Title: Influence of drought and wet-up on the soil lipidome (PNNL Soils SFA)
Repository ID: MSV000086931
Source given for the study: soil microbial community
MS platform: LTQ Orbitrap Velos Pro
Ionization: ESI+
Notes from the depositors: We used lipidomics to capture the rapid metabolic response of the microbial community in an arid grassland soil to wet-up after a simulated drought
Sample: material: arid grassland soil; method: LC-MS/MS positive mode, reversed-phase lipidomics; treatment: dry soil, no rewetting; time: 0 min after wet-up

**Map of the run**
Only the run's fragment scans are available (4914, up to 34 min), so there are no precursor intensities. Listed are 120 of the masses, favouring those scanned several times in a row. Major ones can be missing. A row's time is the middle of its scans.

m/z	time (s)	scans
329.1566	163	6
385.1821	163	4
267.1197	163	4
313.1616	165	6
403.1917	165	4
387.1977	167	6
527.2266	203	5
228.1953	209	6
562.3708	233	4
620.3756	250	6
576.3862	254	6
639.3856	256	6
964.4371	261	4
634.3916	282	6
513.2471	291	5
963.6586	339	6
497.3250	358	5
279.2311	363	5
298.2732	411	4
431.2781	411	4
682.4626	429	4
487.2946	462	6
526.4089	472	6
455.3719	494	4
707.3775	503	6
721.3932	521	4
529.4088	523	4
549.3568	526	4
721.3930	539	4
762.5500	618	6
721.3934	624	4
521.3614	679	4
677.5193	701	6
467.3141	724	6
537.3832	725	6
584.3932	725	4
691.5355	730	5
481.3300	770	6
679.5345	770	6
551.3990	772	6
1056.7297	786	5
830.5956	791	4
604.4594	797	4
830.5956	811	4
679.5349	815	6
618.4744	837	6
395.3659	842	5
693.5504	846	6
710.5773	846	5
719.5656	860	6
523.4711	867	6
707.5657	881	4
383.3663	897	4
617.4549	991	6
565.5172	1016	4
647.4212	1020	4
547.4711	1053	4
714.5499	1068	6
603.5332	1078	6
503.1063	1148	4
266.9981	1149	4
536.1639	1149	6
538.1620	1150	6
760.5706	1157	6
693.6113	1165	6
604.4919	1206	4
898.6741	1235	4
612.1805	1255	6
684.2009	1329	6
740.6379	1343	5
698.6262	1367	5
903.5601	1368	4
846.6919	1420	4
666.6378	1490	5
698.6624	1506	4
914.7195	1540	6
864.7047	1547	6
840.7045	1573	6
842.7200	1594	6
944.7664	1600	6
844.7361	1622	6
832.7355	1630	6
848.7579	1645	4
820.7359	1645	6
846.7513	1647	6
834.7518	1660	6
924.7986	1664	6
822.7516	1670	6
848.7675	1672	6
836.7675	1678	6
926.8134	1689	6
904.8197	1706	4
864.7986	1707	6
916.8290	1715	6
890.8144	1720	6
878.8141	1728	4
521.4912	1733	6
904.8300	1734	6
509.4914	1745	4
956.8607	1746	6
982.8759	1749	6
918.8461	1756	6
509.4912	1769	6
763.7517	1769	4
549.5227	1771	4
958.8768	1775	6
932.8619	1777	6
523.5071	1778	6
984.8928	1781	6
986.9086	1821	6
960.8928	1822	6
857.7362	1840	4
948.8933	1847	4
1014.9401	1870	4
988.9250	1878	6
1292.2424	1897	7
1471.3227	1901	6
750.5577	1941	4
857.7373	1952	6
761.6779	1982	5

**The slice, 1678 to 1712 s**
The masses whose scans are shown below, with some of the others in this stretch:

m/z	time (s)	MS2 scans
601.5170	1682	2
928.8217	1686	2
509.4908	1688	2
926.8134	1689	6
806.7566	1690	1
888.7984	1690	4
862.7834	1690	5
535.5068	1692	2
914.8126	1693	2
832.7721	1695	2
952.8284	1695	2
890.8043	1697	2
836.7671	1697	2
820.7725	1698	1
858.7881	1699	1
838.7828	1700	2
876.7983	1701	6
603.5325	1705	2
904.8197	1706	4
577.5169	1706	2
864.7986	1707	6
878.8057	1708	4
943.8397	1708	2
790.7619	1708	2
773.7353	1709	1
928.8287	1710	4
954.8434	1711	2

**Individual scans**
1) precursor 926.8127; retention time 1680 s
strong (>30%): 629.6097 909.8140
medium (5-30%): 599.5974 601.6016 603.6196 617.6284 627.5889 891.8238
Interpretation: Ion formula probably C59H108NO6+. Confidence 0.87.
Peaks:
599.5974 C38H79O4+
627.5889 C39H79O5+
629.6097 C42H79NO2+•
909.8140 C59H107NO5+•

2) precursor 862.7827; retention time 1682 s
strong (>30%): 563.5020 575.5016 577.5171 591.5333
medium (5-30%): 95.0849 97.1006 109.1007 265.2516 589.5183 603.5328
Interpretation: triacylglycerol; TG 51:2; C54H100O6; [M+NH4]+.
Peaks:
95.0849 C7H11+
97.1006 C7H13+
109.1007 C8H13+
265.2516 C18H33O+
563.5020 C36H67O4+
575.5016 C37H67O4+
577.5171 C37H69O4+
589.5183 C38H69O4+
591.5333 C38H71O4+
603.5328 C39H71O4+

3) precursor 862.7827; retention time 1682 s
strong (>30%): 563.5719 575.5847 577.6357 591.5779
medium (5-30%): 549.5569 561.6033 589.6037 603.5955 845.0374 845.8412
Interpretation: Ion formula probably C54H104NO6+.

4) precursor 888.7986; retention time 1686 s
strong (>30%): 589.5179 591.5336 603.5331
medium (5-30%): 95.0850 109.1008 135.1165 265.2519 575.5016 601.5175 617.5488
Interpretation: triacylglycerol; TG 53:3; C56H102O6; [M+NH4]+.
Peaks:
95.0850 C7H11+
109.1008 C8H13+
135.1165 C10H15+
265.2519 C18H33O+
575.5016 C37H67O4+
589.5179 C38H69O4+
591.5336 C38H71O4+
601.5175 C39H69O4+
603.5331 C39H71O4+
617.5488 C40H73O4+

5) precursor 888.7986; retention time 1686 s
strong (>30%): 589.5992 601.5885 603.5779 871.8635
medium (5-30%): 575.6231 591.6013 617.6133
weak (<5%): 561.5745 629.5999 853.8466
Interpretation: Ion formula probably C56H106NO6+. A better scan would help confirm this.

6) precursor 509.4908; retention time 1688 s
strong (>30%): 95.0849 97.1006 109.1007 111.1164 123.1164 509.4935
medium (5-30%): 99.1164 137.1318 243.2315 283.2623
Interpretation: Ion formula probably C33H65O3+. Confidence 0.66.
Peaks:
95.0849 C7H11+
97.1006 C7H13+
99.1164 C7H15+
109.1007 C8H13+
111.1164 C8H15+
123.1164 C9H15+
137.1318 C10H17+
243.2315 C15H31O2+
283.2623 C18H35O2+
509.4935 C33H65O3+ (precursor)

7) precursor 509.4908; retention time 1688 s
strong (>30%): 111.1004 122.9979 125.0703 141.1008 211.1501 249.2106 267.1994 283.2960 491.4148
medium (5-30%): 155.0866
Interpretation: No formula scored well. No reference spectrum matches.

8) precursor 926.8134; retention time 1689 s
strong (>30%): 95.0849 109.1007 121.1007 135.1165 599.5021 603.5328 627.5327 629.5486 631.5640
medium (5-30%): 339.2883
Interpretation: Lipid: TG 56:5 (C59H104O6, [M+NH4]+).
Peaks:
95.0849 C7H11+
109.1007 C8H13+
121.1007 C9H13+
135.1165 C10H15+
339.2883 C21H39O3+
599.5021 C39H67O4+
603.5328 C39H71O4+
627.5327 C41H71O4+
629.5486 C41H73O4+
631.5640 C41H75O4+

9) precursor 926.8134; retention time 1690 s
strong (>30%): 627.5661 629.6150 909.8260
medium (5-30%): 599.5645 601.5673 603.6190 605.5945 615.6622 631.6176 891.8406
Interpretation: Ion formula probably C59H108NO6+.

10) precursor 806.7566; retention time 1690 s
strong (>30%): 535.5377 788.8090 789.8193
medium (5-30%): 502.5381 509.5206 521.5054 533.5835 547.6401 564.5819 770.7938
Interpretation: Ion formula probably C51H100NO5+.

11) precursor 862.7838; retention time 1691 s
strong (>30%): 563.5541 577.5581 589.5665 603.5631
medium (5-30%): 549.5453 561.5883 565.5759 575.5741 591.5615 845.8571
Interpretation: Composition C54H104NO6+; not identified further. A better scan would help confirm this.

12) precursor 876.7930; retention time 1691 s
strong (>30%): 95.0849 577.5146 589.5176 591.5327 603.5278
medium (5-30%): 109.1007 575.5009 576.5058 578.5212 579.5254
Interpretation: Likely formula C55H102O6 ([M+NH4]+, ion C55H106NO6+). Confidence 0.98. Class: Glycerolipids.
Peaks:
95.0849 C7H11+
109.1007 C8H13+
575.5009 C37H67O4+
577.5146 C37H69O4+
589.5176 C38H69O4+
591.5327 C38H71O4+

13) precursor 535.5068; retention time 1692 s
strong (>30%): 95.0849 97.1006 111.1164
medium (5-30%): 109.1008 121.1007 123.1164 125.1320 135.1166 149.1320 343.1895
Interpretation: Ion formula probably C35H67O3+. Confidence 0.58.
Peaks:
95.0849 C7H11+
97.1006 C7H13+
109.1008 C8H13+
111.1164 C8H15+
121.1007 C9H13+
123.1164 C9H15+
125.1320 C9H17+
135.1166 C10H15+
149.1320 C11H17+

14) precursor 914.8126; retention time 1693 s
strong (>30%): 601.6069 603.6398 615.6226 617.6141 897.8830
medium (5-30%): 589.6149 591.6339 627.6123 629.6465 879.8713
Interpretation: Composition C58H108NO6+; not identified further. A better scan would help confirm this.

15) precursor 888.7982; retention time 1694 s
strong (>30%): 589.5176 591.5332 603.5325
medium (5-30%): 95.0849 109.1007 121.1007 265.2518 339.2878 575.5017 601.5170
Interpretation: [M+NH4]+ of TG 53:3, C56H102O6 (rule-based lipid annotation).
Peaks:
95.0849 C7H11+
109.1007 C8H13+
121.1007 C9H13+
265.2518 C18H33O+
339.2878 C21H39O3+
575.5017 C37H67O4+
589.5176 C38H69O4+
591.5332 C38H71O4+
601.5170 C39H69O4+
603.5325 C39H71O4+

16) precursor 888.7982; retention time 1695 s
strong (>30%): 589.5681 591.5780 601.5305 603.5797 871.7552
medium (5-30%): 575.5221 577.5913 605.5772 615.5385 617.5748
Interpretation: Ion formula probably C56H106NO6+.

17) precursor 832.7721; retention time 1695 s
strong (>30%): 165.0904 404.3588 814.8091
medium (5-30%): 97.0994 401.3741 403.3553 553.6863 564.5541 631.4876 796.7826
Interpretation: Ion formula probably C53H102NO5+. A better scan would help confirm this.

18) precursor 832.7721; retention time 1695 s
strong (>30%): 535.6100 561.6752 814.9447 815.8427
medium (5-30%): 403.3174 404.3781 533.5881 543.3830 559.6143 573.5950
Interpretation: Ion formula probably C53H102NO5+. A better scan would help confirm this.

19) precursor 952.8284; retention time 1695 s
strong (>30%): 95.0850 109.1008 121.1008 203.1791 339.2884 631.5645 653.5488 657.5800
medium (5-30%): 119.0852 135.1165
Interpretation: Lipid: TG 58:6 (C61H106O6, [M+NH4]+).
Peaks:
95.0850 C7H11+
109.1008 C8H13+
119.0852 C9H11+
121.1008 C9H13+
135.1165 C10H15+
203.1791 C15H23+
339.2884 C21H39O3+
631.5645 C41H75O4+
653.5488 C43H73O4+
657.5800 C43H77O4+

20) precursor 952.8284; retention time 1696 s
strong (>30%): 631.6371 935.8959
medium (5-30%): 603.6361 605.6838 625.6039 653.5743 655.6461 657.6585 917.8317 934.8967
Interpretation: Ion formula probably C61H110NO6+.

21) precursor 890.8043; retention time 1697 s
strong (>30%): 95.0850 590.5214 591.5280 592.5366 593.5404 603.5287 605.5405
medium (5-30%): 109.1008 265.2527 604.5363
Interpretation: Composition C56H106NO6+; not identified further. The selected precursor is its M+2 isotope peak.

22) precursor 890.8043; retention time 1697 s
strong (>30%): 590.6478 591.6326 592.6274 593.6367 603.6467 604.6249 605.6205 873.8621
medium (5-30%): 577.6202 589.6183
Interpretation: Ion formula probably C56H106NO6+. The selected precursor is its M+2 isotope peak.

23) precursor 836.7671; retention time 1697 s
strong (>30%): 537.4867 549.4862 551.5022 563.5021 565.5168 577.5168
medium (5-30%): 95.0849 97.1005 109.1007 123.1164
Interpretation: [M+NH4]+ of TG 49:1, C52H98O6 (rule-based lipid annotation).
Peaks:
95.0849 C7H11+
97.1005 C7H13+
109.1007 C8H13+
123.1164 C9H15+
537.4867 C34H65O4+
549.4862 C35H65O4+
551.5022 C35H67O4+
563.5021 C36H67O4+
565.5168 C36H69O4+
577.5168 C37H69O4+

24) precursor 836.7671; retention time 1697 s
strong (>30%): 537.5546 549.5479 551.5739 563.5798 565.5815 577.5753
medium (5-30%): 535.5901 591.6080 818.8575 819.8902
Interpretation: Composition C52H102NO6+; not identified further. A better scan would help confirm this.

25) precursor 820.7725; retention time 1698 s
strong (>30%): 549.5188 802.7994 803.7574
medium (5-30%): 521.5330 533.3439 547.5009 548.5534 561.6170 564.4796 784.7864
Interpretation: Ion formula probably C52H102NO5+.

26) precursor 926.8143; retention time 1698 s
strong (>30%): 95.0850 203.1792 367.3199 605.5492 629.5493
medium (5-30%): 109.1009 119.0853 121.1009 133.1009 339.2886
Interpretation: [M+NH4]+ of TG 56:5, C59H104O6 (rule-based lipid annotation).
Peaks:
95.0850 C7H11+
109.1009 C8H13+
119.0853 C9H11+
121.1009 C9H13+
133.1009 C10H13+
203.1792 C15H23+
339.2886 C21H39O3+
367.3199 C23H43O3+
605.5492 C39H73O4+
629.5493 C41H73O4+

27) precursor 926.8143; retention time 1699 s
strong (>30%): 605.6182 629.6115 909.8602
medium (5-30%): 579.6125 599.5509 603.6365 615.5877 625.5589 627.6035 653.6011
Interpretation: Ion formula probably C59H108NO6+.

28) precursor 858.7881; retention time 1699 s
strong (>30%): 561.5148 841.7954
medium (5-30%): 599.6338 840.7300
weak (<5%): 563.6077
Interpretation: Ion formula probably C55H104NO5+. A better scan would help confirm this.

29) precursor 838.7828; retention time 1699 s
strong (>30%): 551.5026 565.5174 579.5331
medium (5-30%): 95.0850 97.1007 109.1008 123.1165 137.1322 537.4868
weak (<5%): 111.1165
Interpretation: Level 3: TG 49:0 | C52H100O6 | [M+NH4]+.
Peaks:
95.0850 C7H11+
97.1007 C7H13+
109.1008 C8H13+
111.1165 C8H15+
123.1165 C9H15+
137.1322 C10H17+
537.4868 C34H65O4+
551.5026 C35H67O4+
565.5174 C36H69O4+
579.5331 C37H71O4+

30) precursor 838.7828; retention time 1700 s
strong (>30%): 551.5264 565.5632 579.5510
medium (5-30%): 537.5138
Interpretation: Ion formula probably C52H104NO6+.

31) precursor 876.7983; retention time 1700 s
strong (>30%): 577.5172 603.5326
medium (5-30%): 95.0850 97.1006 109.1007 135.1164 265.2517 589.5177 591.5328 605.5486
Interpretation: triacylglycerol; TG 52:2; C55H102O6; [M+NH4]+.
Peaks:
95.0850 C7H11+
97.1006 C7H13+
109.1007 C8H13+
135.1164 C10H15+
265.2517 C18H33O+
577.5172 C37H69O4+
589.5177 C38H69O4+
591.5328 C38H71O4+
603.5326 C39H71O4+
605.5486 C39H73O4+

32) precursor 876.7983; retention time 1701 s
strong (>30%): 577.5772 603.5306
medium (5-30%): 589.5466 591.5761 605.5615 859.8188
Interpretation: Ion formula probably C55H106NO6+. A better scan would help confirm this. Confidence 0.75.
Peaks:
603.5306 C39H71O4+

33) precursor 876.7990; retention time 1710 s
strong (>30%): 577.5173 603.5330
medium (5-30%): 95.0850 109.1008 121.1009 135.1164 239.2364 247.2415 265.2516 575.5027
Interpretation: Lipid: TG 52:2 (C55H102O6, [M+NH4]+).
Peaks:
95.0850 C7H11+
109.1008 C8H13+
121.1009 C9H13+
135.1164 C10H15+
239.2364 C16H31O+
247.2415 C18H31+
265.2516 C18H33O+
575.5027 C37H67O4+
577.5173 C37H69O4+
603.5330 C39H71O4+

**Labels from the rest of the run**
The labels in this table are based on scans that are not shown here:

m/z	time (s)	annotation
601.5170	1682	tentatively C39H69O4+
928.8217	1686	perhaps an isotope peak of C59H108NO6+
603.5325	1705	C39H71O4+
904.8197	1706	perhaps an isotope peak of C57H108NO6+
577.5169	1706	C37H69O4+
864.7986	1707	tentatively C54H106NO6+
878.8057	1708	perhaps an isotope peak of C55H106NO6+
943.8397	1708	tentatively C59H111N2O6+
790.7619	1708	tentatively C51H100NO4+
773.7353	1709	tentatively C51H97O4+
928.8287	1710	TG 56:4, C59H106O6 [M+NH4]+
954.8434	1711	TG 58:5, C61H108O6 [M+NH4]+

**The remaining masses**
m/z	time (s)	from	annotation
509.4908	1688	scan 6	tentatively C33H65O3+
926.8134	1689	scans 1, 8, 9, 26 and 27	TG 56:5, C59H104O6 [M+NH4]+
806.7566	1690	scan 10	tentatively C51H100NO5+
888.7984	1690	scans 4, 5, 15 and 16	TG 53:3, C56H102O6 [M+NH4]+
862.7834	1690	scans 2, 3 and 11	TG 51:2, C54H100O6 [M+NH4]+
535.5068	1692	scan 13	tentatively C35H67O3+
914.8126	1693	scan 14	probably C58H108NO6+
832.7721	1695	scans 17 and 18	tentatively C53H102NO5+
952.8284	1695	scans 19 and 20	TG 58:6, C61H106O6 [M+NH4]+
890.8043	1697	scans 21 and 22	perhaps an isotope peak of C56H106NO6+
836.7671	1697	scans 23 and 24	TG 49:1, C52H98O6 [M+NH4]+
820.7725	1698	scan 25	tentatively C52H102NO5+
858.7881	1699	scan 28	tentatively C55H104NO5+
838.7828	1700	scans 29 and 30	TG 49:0, C52H100O6 [M+NH4]+
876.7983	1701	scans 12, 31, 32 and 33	TG 52:2, C55H102O6 [M+NH4]+